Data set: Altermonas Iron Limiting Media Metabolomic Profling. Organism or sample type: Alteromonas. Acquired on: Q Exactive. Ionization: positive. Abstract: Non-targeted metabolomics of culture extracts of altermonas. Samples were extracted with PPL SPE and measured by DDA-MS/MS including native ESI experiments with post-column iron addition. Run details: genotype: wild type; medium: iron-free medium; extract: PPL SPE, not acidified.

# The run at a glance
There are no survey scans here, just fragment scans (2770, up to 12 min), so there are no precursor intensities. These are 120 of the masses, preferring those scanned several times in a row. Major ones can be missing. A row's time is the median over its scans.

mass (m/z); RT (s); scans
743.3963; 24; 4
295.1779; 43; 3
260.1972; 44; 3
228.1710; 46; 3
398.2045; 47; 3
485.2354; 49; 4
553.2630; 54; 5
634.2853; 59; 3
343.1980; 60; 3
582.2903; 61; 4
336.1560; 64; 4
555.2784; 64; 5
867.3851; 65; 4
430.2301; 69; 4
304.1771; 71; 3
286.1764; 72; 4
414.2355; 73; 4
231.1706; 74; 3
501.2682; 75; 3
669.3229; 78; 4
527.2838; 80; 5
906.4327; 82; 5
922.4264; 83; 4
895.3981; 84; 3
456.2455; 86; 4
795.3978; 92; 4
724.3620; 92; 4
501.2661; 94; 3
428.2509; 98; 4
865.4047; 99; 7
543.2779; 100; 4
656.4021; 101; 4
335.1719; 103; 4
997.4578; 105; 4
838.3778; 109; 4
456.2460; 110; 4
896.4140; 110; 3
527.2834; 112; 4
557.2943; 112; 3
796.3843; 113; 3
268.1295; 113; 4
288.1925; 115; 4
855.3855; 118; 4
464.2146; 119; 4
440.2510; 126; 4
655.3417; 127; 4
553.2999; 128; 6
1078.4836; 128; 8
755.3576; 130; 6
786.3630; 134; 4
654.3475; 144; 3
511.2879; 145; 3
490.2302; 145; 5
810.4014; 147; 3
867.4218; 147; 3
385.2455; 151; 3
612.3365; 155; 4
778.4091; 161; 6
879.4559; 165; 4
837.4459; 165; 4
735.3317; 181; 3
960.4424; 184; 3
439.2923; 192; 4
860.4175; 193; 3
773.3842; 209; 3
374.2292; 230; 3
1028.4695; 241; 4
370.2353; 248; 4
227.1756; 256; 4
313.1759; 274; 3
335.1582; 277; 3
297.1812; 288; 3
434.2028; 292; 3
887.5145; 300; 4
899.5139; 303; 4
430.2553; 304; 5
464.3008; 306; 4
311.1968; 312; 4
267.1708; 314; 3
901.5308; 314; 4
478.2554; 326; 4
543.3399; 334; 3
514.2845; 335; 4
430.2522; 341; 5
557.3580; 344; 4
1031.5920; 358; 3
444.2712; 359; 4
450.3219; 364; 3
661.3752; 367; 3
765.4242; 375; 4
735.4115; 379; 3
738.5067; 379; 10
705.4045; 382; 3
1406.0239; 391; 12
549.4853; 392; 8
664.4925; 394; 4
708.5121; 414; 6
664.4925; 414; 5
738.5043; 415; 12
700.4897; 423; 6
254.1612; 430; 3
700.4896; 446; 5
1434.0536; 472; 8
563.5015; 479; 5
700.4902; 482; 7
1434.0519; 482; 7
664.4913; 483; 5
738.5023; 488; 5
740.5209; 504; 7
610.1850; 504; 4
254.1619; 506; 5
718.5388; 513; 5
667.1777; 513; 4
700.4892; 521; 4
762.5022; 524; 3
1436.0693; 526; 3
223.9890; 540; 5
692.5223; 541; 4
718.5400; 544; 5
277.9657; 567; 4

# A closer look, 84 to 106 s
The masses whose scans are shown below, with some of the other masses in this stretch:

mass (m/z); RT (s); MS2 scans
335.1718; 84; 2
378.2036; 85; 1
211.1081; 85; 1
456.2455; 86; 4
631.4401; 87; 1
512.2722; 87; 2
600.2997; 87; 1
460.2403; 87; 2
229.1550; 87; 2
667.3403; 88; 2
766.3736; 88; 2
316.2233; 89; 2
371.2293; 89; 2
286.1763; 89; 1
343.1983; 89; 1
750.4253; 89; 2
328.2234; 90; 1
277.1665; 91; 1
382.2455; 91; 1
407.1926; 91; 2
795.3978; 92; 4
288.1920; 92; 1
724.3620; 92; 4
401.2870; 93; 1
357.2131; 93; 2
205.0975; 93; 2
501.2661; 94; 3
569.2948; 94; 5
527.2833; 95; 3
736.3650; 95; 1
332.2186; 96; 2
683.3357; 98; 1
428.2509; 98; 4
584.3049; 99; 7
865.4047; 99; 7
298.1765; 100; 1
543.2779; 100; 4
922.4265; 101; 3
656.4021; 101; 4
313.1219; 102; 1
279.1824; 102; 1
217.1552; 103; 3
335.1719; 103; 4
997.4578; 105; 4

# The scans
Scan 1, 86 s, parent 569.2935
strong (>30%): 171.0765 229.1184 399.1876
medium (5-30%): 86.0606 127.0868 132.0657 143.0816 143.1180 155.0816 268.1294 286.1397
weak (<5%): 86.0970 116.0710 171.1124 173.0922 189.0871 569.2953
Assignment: Ion C25H41N6O9+, likely [M+H]+ of C25H40N6O9; structure open.
Assigned peaks:
86.0606 = C4H8NO+
86.0970 = C5H12N+
127.0868 = C6H11N2O+
132.0657 = C5H10NO3+
143.0816 = C6H11N2O2+
143.1180 = C7H15N2O+
155.0816 = C7H11N2O2+
171.0765 = C7H11N2O3+
229.1184 = C10H17N2O4+
268.1294 = C12H18N3O4+
286.1397 = C12H20N3O5+
399.1876 = C17H27N4O7+ (C8H14N2O2 lost)
569.2953 = precursor
Candidates for C25H40N6O9 [M+H]+, with the chance of each:
CC(C)CC(NC(=O)CN)C(=O)N1CC(O)CC1C(=O)NCC(=O)N1CCCC1C(=O)N1CC(O)CC1C(=O)O (in silico) (0.08)
CCC(C)C(NC(=O)CN)C(=O)N1CC(O)CC1C(=O)NCC(=O)N1CCCC1C(=O)N1CC(O)CC1C(=O)O (in silico) (0.03)
not listed (0.89)

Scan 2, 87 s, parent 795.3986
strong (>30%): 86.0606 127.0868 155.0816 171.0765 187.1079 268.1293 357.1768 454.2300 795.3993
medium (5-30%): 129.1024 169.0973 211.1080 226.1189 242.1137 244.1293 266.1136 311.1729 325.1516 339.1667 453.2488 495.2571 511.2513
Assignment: Tentative composition C34H55N10O12+.
Assigned peaks:
86.0606 = C4H8NO+
127.0868 = C6H11N2O+
129.1024 = C6H13N2O+
155.0816 = C7H11N2O2+
169.0973 = C8H13N2O2+
171.0765 = C7H11N2O3+
187.1079 = C8H15N2O3+
211.1080 = C10H15N2O3+
226.1189 = C10H16N3O3+
242.1137 = C10H16N3O4+
244.1293 = C10H18N3O4+
266.1136 = C12H16N3O4+
268.1293 = C12H18N3O4+
795.3993 = precursor

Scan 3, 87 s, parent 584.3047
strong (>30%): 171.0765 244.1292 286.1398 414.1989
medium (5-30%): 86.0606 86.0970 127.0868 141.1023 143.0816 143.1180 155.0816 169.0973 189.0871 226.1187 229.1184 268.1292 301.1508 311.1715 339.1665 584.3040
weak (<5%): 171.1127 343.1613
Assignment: Tentative composition C25H42N7O9+.
Assigned peaks:
86.0606 = C4H8NO+
86.0970 = C5H12N+
127.0868 = C6H11N2O+
141.1023 = C7H13N2O+
143.0816 = C6H11N2O2+
143.1180 = C7H15N2O+
155.0816 = C7H11N2O2+
169.0973 = C8H13N2O2+
171.0765 = C7H11N2O3+
171.1127 = C8H15N2O2+
189.0871 = C7H13N2O4+
226.1187 = C10H16N3O3+
229.1184 = C10H17N2O4+
244.1292 = C10H18N3O4+
268.1292 = C12H18N3O4+
286.1398 = C12H20N3O5+
343.1613 = C14H23N4O6+
414.1989 = C17H28N5O7+ (C8H14N2O2 lost)
584.3040 = precursor

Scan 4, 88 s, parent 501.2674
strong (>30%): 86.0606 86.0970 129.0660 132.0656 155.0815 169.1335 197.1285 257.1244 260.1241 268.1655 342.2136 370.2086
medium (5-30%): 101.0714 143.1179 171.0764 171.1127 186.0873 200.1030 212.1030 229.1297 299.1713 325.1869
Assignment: Ion C21H37N6O8+, likely [M+H]+ of C21H36N6O8; structure open.
Assigned peaks:
86.0606 = C4H8NO+
86.0970 = C5H12N+
101.0714 = C4H9N2O+
129.0660 = C5H9N2O2+
132.0656 = C5H10NO3+
143.1179 = C7H15N2O+
155.0815 = C7H11N2O2+
169.1335 = C9H17N2O+
171.0764 = C7H11N2O3+
171.1127 = C8H15N2O2+
186.0873 = C7H12N3O3+
197.1285 = C10H17N2O2+
200.1030 = C8H14N3O3+
212.1030 = C9H14N3O3+
229.1297 = C9H17N4O3+
260.1241 = C10H18N3O5+
268.1655 = C13H22N3O3+
370.2086 = C16H28N5O5+ (C5H9NO3 lost)

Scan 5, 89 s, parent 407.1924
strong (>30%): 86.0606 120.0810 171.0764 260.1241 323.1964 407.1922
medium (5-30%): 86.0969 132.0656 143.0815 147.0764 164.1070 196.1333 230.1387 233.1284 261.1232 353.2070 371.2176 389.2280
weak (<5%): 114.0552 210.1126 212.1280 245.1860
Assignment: Ion C19H27N4O6+, likely [M+H]+ of C19H26N4O6; structure open.
Assigned peaks:
86.0606 = C4H8NO+
86.0969 = C5H12N+
120.0810 = C8H10N+
132.0656 = C5H10NO3+
143.0815 = C6H11N2O2+
147.0764 = C5H11N2O3+
164.1070 = C10H14NO+
171.0764 = C7H11N2O3+
196.1333 = C11H18NO2+
210.1126 = C11H16NO3+ (C8H11N3O3 lost)
212.1280 = C11H18NO3+ (C8H9N3O3 lost)
230.1387 = C11H20NO4+ (C8H7N3O2 lost)
233.1284 = C13H17N2O2+ (C6H10N2O4 lost)
260.1241 = C10H18N3O5+ (C9H9NO lost)
261.1232 = C14H17N2O3+ (C5H10N2O3 lost)
323.1964 = C17H27N2O4+ (C2N2O2 lost)
407.1922 = precursor

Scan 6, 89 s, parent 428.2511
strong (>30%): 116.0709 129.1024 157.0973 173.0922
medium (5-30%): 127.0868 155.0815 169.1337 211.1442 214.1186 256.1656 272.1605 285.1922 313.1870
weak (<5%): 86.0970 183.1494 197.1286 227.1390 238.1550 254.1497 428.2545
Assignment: Ion C19H34N5O6+, likely [M+H]+ of C19H33N5O6; structure open.
Assigned peaks:
116.0709 = C5H10NO2+
127.0868 = C6H11N2O+
129.1024 = C6H13N2O+
155.0815 = C7H11N2O2+
157.0973 = C7H13N2O2+
169.1337 = C9H17N2O+
173.0922 = C7H13N2O3+
211.1442 = C11H19N2O2+
214.1186 = C9H16N3O3+
227.1390 = C11H19N2O3+
256.1656 = C12H22N3O3+ (C7H12N2O3 lost)
272.1605 = C12H22N3O4+ (C7H12N2O2 lost)
285.1922 = C13H25N4O3+ (C6H9NO3 lost)
313.1870 = C14H25N4O4+ (C5H9NO2 lost)
428.2545 = precursor
Candidates for C19H33N5O6 [M+H]+, with the chance of each:
CC(C)C(NC(=O)CN)C(=O)NC(C(=O)NCC(=O)N1CCCC1C(=O)O)C(C)C (in silico) (0.13)
CC(C)C(N)C(=O)NCC(=O)NC(C(=O)NCC(=O)N1CCCC1C(=O)O)C(C)C (in silico) (0.08)
not listed (0.79)

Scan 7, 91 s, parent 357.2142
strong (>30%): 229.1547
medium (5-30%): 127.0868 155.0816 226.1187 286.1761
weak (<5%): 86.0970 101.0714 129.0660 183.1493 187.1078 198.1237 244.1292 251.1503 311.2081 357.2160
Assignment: [M+H]+ of C16H28N4O5; a weak lead is CCC(C)C(NC(=O)C1CCCN1C(=O)CNC(=O)C(C)N)C(=O)O or something close to it. Likely class: Polypeptides.
Assigned peaks:
86.0970 = C5H12N+
127.0868 = C6H11N2O+
129.0660 = C5H9N2O2+
155.0816 = C7H11N2O2+
183.1493 = C10H19N2O+ (C6H10N2O4 lost)
226.1187 = C10H16N3O3+ (C6H13NO2 lost)
229.1547 = C11H21N2O3+ (C5H8N2O2 lost)
286.1761 = C13H24N3O4+ (C3H5NO lost)
357.2160 = precursor
Candidates for C16H28N4O5 [M+H]+, with the chance of each:
CCC(C)C(NC(=O)C1CCCN1C(=O)CNC(=O)C(C)N)C(=O)O (0.34)
CC(C)CC(NC(=O)C1CCCN1C(=O)CNC(=O)C(C)N)C(=O)O (in silico) (0.04)
not listed (0.62)

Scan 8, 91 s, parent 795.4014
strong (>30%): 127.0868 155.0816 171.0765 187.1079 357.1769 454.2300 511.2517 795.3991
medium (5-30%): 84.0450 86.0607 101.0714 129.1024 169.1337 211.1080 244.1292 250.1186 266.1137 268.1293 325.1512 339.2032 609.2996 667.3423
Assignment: Tentative composition C34H55N10O12+.
Assigned peaks:
84.0450 = C4H6NO+
86.0607 = C4H8NO+
101.0714 = C4H9N2O+
127.0868 = C6H11N2O+
129.1024 = C6H13N2O+
155.0816 = C7H11N2O2+
169.1337 = C9H17N2O+
171.0765 = C7H11N2O3+
187.1079 = C8H15N2O3+
211.1080 = C10H15N2O3+
244.1292 = C10H18N3O4+
250.1186 = C12H16N3O3+
266.1137 = C12H16N3O4+
268.1293 = C12H18N3O4+
325.1512 = C14H21N4O5+
339.2032 = C16H27N4O4+
609.2996 = C26H41N8O9+ (C8H14N2O3 lost)
795.3991 = precursor

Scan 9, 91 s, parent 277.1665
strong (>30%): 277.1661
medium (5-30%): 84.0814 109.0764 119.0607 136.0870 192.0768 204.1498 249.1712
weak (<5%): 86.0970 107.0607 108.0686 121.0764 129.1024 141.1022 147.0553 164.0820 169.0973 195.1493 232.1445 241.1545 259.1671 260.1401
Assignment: Ion C14H21N4O2+; neutral C14H20N4O2, RDBE 7; structure open.
Assigned peaks:
84.0814 = C5H10N+ (C9H11N3O2 lost)
86.0970 = C5H12N+ (C9H9N3O2 lost)
107.0607 = C6H7N2+ (C8H14N2O2 lost)
109.0764 = C6H9N2+ (C8H12N2O2 lost)
119.0607 = C7H7N2+ (C7H14N2O2 lost)
121.0764 = C7H9N2+ (C7H12N2O2 lost)
129.1024 = C6H13N2O+ (C8H8N2O lost)
136.0870 = C7H10N3+ (C7H11NO2 lost)
141.1022 = C7H13N2O+ (C7H8N2O lost)
147.0553 = C8H7N2O+ (C6H14N2O lost)
164.0820 = C8H10N3O+ (C6H11NO lost)
169.0973 = C8H13N2O2+ (C6H8N2 lost)
192.0768 = C9H10N3O2+ (C5H11N lost)
195.1493 = C11H19N2O+ (C3H2N2O lost)
204.1498 = C12H18N3+ (C2H3NO2 lost)
232.1445 = C13H18N3O+ (CH3NO lost)
249.1712 = C13H21N4O+ (CO lost)
260.1401 = C14H18N3O2+ (NH3 lost)
277.1661 = precursor

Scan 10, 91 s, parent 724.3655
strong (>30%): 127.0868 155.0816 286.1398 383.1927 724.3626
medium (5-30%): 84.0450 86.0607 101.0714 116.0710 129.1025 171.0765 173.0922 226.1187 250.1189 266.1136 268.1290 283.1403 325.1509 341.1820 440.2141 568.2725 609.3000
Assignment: Tentative composition C31H50N9O11+.
Assigned peaks:
84.0450 = C4H6NO+
86.0607 = C4H8NO+
101.0714 = C4H9N2O+
116.0710 = C5H10NO2+
127.0868 = C6H11N2O+
129.1025 = C6H13N2O+
155.0816 = C7H11N2O2+
171.0765 = C7H11N2O3+
173.0922 = C7H13N2O3+
226.1187 = C10H16N3O3+
250.1189 = C12H16N3O3+
266.1136 = C12H16N3O4+
268.1290 = C12H18N3O4+
286.1398 = C12H20N3O5+
568.2725 = C24H38N7O9+ (C7H12N2O2 lost)
609.3000 = C26H41N8O9+ (C5H9NO2 lost)
724.3626 = precursor

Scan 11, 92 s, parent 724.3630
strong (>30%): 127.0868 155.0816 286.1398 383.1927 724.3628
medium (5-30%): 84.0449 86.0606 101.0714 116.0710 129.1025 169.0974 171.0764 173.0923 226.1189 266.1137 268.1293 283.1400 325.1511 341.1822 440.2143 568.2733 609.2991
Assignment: Tentative composition C31H50N9O11+.
Assigned peaks:
84.0449 = C4H6NO+
86.0606 = C4H8NO+
101.0714 = C4H9N2O+
116.0710 = C5H10NO2+
127.0868 = C6H11N2O+
129.1025 = C6H13N2O+
155.0816 = C7H11N2O2+
169.0974 = C8H13N2O2+
171.0764 = C7H11N2O3+
173.0923 = C7H13N2O3+
226.1189 = C10H16N3O3+
266.1137 = C12H16N3O4+
268.1293 = C12H18N3O4+
286.1398 = C12H20N3O5+
325.1511 = C14H21N4O5+
568.2733 = C24H38N7O9+ (C7H12N2O2 lost)
609.2991 = C26H41N8O9+ (C5H9NO2 lost)
724.3628 = precursor

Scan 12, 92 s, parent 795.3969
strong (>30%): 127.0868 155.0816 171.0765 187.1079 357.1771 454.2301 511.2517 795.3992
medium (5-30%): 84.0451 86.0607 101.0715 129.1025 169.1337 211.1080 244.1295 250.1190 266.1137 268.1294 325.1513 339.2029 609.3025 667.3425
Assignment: Tentative composition C34H55N10O12+.
Assigned peaks:
84.0451 = C4H6NO+
86.0607 = C4H8NO+
101.0715 = C4H9N2O+
127.0868 = C6H11N2O+
129.1025 = C6H13N2O+
155.0816 = C7H11N2O2+
169.1337 = C9H17N2O+
171.0765 = C7H11N2O3+
187.1079 = C8H15N2O3+
211.1080 = C10H15N2O3+
244.1295 = C10H18N3O4+
250.1190 = C12H16N3O3+
266.1137 = C12H16N3O4+
268.1294 = C12H18N3O4+
325.1513 = C14H21N4O5+
795.3992 = precursor

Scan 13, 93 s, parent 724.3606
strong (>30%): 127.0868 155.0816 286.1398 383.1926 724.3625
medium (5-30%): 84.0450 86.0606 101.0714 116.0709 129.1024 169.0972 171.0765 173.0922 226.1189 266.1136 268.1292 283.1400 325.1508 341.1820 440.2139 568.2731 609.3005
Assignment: Tentative composition C31H50N9O11+.
Assigned peaks:
84.0450 = C4H6NO+
86.0606 = C4H8NO+
101.0714 = C4H9N2O+
116.0709 = C5H10NO2+
127.0868 = C6H11N2O+
129.1024 = C6H13N2O+
155.0816 = C7H11N2O2+
169.0972 = C8H13N2O2+
171.0765 = C7H11N2O3+
173.0922 = C7H13N2O3+
226.1189 = C10H16N3O3+
266.1136 = C12H16N3O4+
268.1292 = C12H18N3O4+
286.1398 = C12H20N3O5+
568.2731 = C24H38N7O9+ (C7H12N2O2 lost)
724.3625 = precursor

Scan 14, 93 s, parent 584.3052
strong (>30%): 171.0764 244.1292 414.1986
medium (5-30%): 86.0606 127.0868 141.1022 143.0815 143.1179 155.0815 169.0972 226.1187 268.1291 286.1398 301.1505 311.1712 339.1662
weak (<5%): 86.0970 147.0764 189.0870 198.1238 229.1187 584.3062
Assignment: Tentative composition C25H42N7O9+.
Assigned peaks:
86.0606 = C4H8NO+
86.0970 = C5H12N+
127.0868 = C6H11N2O+
141.1022 = C7H13N2O+
143.0815 = C6H11N2O2+
143.1179 = C7H15N2O+
155.0815 = C7H11N2O2+
169.0972 = C8H13N2O2+
171.0764 = C7H11N2O3+
189.0870 = C7H13N2O4+
226.1187 = C10H16N3O3+
244.1292 = C10H18N3O4+
268.1291 = C12H18N3O4+
286.1398 = C12H20N3O5+
414.1986 = C17H28N5O7+ (C8H14N2O2 lost)
584.3062 = precursor

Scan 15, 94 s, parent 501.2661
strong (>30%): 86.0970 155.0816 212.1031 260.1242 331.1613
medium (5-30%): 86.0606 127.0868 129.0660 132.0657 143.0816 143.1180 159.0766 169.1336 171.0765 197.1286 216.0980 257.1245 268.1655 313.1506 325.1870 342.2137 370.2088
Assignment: Ion C21H37N6O8+, likely [M+H]+ of C21H36N6O8; structure open.
Assigned peaks:
86.0606 = C4H8NO+
86.0970 = C5H12N+
127.0868 = C6H11N2O+
129.0660 = C5H9N2O2+
132.0657 = C5H10NO3+
143.0816 = C6H11N2O2+
143.1180 = C7H15N2O+
155.0816 = C7H11N2O2+
159.0766 = C6H11N2O3+
169.1336 = C9H17N2O+
171.0765 = C7H11N2O3+
197.1286 = C10H17N2O2+
212.1031 = C9H14N3O3+
216.0980 = C8H14N3O4+
257.1245 = C10H17N4O4+
260.1242 = C10H18N3O5+
268.1655 = C13H22N3O3+
313.1506 = C13H21N4O5+ (C8H16N2O3 lost)
331.1613 = C13H23N4O6+ (C8H14N2O2 lost)
370.2088 = C16H28N5O5+ (C5H9NO3 lost)

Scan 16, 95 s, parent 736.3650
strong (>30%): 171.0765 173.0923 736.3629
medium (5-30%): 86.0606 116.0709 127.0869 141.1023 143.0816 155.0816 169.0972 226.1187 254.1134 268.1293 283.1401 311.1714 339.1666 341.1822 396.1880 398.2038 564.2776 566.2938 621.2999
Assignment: Ion C32H50N9O11+, likely [M+H]+ of C32H49N9O11; structure open.
Assigned peaks:
86.0606 = C4H8NO+
116.0709 = C5H10NO2+
127.0869 = C6H11N2O+
141.1023 = C7H13N2O+
143.0816 = C6H11N2O2+
155.0816 = C7H11N2O2+
169.0972 = C8H13N2O2+
171.0765 = C7H11N2O3+
173.0923 = C7H13N2O3+
226.1187 = C10H16N3O3+
254.1134 = C11H16N3O4+
268.1293 = C12H18N3O4+
564.2776 = C25H38N7O8+ (C7H12N2O3 lost)
566.2938 = C25H40N7O8+ (C7H10N2O3 lost)
621.2999 = C27H41N8O9+ (C5H9NO2 lost)
736.3629 = precursor

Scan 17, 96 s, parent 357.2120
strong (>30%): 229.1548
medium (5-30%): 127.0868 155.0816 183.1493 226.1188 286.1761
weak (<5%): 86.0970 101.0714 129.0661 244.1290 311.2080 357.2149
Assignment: [M+H]+ of C16H28N4O5; a weak lead is CCC(C)C(NC(=O)C1CCCN1C(=O)CNC(=O)C(C)N)C(=O)O or something close to it.
Assigned peaks:
127.0868 = C6H11N2O+
129.0661 = C5H9N2O2+
155.0816 = C7H11N2O2+
183.1493 = C10H19N2O+ (C6H10N2O4 lost)
226.1188 = C10H16N3O3+ (C6H13NO2 lost)
229.1548 = C11H21N2O3+ (C5H8N2O2 lost)
286.1761 = C13H24N3O4+ (C3H5NO lost)
357.2149 = precursor
Candidates for C16H28N4O5 [M+H]+, with the chance of each:
CCC(C)C(NC(=O)C1CCCN1C(=O)CNC(=O)C(C)N)C(=O)O (0.34)
CC(C)CC(NC(=O)C1CCCN1C(=O)CNC(=O)C(C)N)C(=O)O (in silico) (0.04)
not listed (0.62)

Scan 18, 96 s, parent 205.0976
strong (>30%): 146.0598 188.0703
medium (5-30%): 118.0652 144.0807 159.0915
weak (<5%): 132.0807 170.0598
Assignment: Neutral formula C11H12N2O2 ([M+H]+); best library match Tryptophan, SMILES c1[nH]c2ccccc2c1CC(N)C(=O)O. Could also be O=C(O)CNCc1c[nH]c2ccccc12.
Assigned peaks:
118.0652 = C8H8N+ (C3H5NO2 lost)
132.0807 = C9H10N+ (C2H3NO2 lost)
144.0807 = C10H10N+ (CH3NO2 lost)
146.0598 = C9H8NO+ (C2H5NO lost)
159.0915 = C10H11N2+ (CH2O2 lost)
170.0598 = C11H8NO+ (H2O + NH3 lost)
188.0703 = C11H10NO2+ (NH3 lost)

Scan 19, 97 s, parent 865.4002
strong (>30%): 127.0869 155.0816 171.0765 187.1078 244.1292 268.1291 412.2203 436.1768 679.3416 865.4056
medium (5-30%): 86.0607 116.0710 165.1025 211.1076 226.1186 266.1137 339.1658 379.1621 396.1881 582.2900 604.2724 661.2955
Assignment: By mass alone: 171.0765 C7H11N2O3+, 165.1025 C9H13N2O+, 155.0816 C7H11N2O2+, 127.0869 C6H11N2O+, 116.0710 C5H10NO2+, 86.0607 C4H8NO+.

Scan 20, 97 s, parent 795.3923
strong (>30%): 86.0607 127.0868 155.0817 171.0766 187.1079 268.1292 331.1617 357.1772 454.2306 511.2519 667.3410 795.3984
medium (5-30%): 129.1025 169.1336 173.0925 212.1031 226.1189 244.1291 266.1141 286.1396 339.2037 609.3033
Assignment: By mass alone: 173.0925 C7H13N2O3+, 171.0766 C7H11N2O3+, 169.1336 C9H17N2O+, 155.0817 C7H11N2O2+, 129.1025 C6H13N2O+, 127.0868 C6H11N2O+, 86.0607 C4H8NO+.

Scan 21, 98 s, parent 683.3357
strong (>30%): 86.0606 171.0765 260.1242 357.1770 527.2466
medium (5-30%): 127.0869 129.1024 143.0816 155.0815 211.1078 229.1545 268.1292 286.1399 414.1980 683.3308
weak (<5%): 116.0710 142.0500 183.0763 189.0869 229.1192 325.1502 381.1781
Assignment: Tentative composition C29H47N8O11+.
Assigned peaks:
86.0606 = C4H8NO+
127.0869 = C6H11N2O+
129.1024 = C6H13N2O+
142.0500 = C6H8NO3+
143.0816 = C6H11N2O2+
155.0815 = C7H11N2O2+
171.0765 = C7H11N2O3+
183.0763 = C8H11N2O3+
189.0869 = C7H13N2O4+
211.1078 = C10H15N2O3+
229.1545 = C11H21N2O3+
260.1242 = C10H18N3O5+
268.1292 = C12H18N3O4+
286.1399 = C12H20N3O5+
381.1781 = C17H25N4O6+
527.2466 = C22H35N6O9+ (C7H12N2O2 lost)
683.3308 = precursor

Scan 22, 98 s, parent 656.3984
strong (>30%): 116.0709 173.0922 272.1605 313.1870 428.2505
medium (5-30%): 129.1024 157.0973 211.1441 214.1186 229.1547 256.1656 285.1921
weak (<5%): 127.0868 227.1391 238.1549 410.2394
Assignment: By mass alone: 173.0922 C7H13N2O3+, 157.0973 C7H13N2O2+, 129.1024 C6H13N2O+, 116.0709 C5H10NO2+. Candidate ion formulas, none certain: C30H54N7O9+, score 0.30.

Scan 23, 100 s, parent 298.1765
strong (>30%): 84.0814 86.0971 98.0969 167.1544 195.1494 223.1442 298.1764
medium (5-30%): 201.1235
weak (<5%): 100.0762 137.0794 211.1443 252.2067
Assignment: Tentative composition C14H24N3O4+.
Assigned peaks:
84.0814 = C5H10N+
86.0971 = C5H12N+
98.0969 = C6H12N+
100.0762 = C5H10NO+ (C9H14N2O3 lost)
167.1544 = C10H19N2+ (C4H5NO4 lost)
195.1494 = C11H19N2O+ (C3H5NO3 lost)
201.1235 = C9H17N2O3+ (C5H7NO lost)
223.1442 = C12H19N2O2+ (C2H5NO2 lost)
298.1764 = precursor

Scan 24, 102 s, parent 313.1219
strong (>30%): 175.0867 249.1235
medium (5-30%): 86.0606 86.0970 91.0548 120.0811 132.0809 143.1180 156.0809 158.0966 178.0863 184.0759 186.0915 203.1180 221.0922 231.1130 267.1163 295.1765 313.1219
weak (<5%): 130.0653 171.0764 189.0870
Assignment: Ion C14H21N2O4S+, likely [M+H]+ of C14H20N2O4S; structure open.
Assigned peaks:
86.0606 = C4H8NO+
86.0970 = C5H12N+
91.0548 = C7H7+
120.0811 = C8H10N+ (C6H11NO4S lost)
132.0809 = C9H10N+ (C5H11NO4S lost)
143.1180 = C7H15N2O+ (C7H6O3S lost)
156.0809 = C11H10N+
158.0966 = C11H12N+ (C3H9NO4S lost)
175.0867 = C10H11N2O+ (C4H10O3S lost)
178.0863 = C10H12NO2+ (C4H9NO2S lost)
184.0759 = C12H10NO+
186.0915 = C12H12NO+
203.1180 = C12H15N2O+ (C2H6O3S lost)
221.0922 = C11H13N2O3+ (C3H8OS lost)
231.1130 = C13H15N2O2+
249.1235 = C13H17N2O3+ (CH4OS lost)
267.1163 = C13H19N2O2S+ (CH2O2 lost)
313.1219 = precursor
Candidates for C14H20N2O4S [M+H]+, with the chance of each:
CS(=O)CCC(N)C(=O)NC(Cc1ccccc1)C(=O)O (in silico) (0.22)
not listed (0.78)

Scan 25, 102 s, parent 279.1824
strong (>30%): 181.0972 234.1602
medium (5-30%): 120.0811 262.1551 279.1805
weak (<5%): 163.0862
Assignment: Ion C14H23N4O2+, likely [M+H]+ of C14H22N4O2; structure open.
Assigned peaks:
120.0811 = C8H10N+ (C6H13N3O2 lost)
163.0862 = C9H11N2O+ (C5H12N2O lost)
181.0972 = C9H13N2O2+ (C5H10N2 lost)
234.1602 = C13H20N3O+ (CH3NO lost)
262.1551 = C14H20N3O2+ (NH3 lost)
279.1805 = precursor
Candidates for C14H22N4O2 [M+H]+, with the chance of each:
Cc1nc(C(=O)NC(C(N)=O)C(C)C)c2n1CCCC2 (in silico) (0.13)
not listed (0.87)

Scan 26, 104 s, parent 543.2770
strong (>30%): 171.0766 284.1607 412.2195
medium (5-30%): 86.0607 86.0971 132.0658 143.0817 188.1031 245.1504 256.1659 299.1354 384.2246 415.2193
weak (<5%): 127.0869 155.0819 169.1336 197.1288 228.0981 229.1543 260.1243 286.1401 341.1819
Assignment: Ion C23H39N6O9+, likely [M+H]+ of C23H38N6O9; structure open.
Assigned peaks:
86.0607 = C4H8NO+
86.0971 = C5H12N+
132.0658 = C5H10NO3+
143.0817 = C6H11N2O2+
155.0819 = C7H11N2O2+
169.1336 = C9H17N2O+
171.0766 = C7H11N2O3+
188.1031 = C7H14N3O3+
229.1543 = C11H21N2O3+
256.1659 = C12H22N3O3+
260.1243 = C10H18N3O5+
284.1607 = C13H22N3O4+
286.1401 = C12H20N3O5+
299.1354 = C12H19N4O5+
412.2195 = C18H30N5O6+ (C5H9NO3 lost)
415.2193 = C18H31N4O7+ (C5H8N2O2 lost)

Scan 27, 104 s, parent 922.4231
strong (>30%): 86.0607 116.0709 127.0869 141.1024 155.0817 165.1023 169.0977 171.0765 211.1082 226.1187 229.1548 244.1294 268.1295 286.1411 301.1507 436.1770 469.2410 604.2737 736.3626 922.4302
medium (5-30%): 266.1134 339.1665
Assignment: By mass alone: 171.0765 C7H11N2O3+, 169.0977 C8H13N2O2+, 165.1023 C9H13N2O+, 155.0817 C7H11N2O2+, 141.1024 C7H13N2O+, 127.0869 C6H11N2O+, 116.0709 C5H10NO2+, 86.0607 C4H8NO+.

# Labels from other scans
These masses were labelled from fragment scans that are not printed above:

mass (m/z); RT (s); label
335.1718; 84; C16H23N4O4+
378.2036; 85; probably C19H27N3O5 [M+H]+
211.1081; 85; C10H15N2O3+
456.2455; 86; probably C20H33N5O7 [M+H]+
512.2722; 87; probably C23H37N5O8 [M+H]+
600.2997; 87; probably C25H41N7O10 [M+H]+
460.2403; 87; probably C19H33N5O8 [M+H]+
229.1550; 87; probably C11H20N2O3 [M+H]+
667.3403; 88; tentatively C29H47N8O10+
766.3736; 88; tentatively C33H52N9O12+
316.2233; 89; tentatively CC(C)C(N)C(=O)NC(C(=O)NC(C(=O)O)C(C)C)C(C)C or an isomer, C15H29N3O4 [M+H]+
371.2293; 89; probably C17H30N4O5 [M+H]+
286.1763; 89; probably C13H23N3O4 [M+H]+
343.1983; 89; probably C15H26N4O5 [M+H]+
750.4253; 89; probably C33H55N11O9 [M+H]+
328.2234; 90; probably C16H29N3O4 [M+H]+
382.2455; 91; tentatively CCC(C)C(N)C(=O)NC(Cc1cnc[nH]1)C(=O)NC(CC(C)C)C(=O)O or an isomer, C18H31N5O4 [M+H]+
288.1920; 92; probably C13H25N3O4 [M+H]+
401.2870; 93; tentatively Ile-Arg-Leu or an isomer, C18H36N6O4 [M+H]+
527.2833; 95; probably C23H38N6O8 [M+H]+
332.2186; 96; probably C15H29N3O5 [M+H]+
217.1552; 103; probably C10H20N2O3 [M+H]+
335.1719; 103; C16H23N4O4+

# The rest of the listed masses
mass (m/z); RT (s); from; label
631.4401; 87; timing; probably [2M+H]+ of the molecule that gives 316.2233 (tentatively CC(C)C(N)C(=O)NC(C(=O)NC(C(=O)O)C(C)C)C(C)C or an isomer)
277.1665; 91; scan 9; C14H21N4O2+
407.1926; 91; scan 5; probably C19H26N4O6 [M+H]+
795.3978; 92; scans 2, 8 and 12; tentatively C34H55N10O12+
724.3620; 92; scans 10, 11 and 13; tentatively C31H50N9O11+
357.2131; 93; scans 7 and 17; tentatively CCC(C)C(NC(=O)C1CCCN1C(=O)CNC(=O)C(C)N)C(=O)O or an isomer, C16H28N4O5 [M+H]+
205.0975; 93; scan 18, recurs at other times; putatively Tryptophan or an isomer, C11H12N2O2 [M+H]+ (perhaps background, or a peak's tail)
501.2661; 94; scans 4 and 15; probably C21H36N6O8 [M+H]+
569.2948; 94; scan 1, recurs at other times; probably C25H40N6O9 [M+H]+ (perhaps background, or a peak's tail)
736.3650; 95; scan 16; probably C32H49N9O11 [M+H]+
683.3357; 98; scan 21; tentatively C29H47N8O11+
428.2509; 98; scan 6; probably C19H33N5O6 [M+H]+
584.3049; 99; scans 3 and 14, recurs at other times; tentatively C25H42N7O9+ (perhaps background, or a peak's tail)
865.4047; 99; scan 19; unlabelled
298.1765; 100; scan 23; tentatively C14H24N3O4+
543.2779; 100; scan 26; probably C23H38N6O9 [M+H]+
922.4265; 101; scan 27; unlabelled
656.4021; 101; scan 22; unlabelled
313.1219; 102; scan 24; probably C14H20N2O4S [M+H]+
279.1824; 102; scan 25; probably C14H22N4O2 [M+H]+
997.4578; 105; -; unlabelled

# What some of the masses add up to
- At 89 s, 2 masses probably come from one molecule, tentatively CC(C)C(N)C(=O)NC(C(=O)NC(C(=O)O)C(C)C)C(C)C or an isomer (C15H29N3O4): 316.2233 [M+H]+ and 631.4401 [2M+H]+.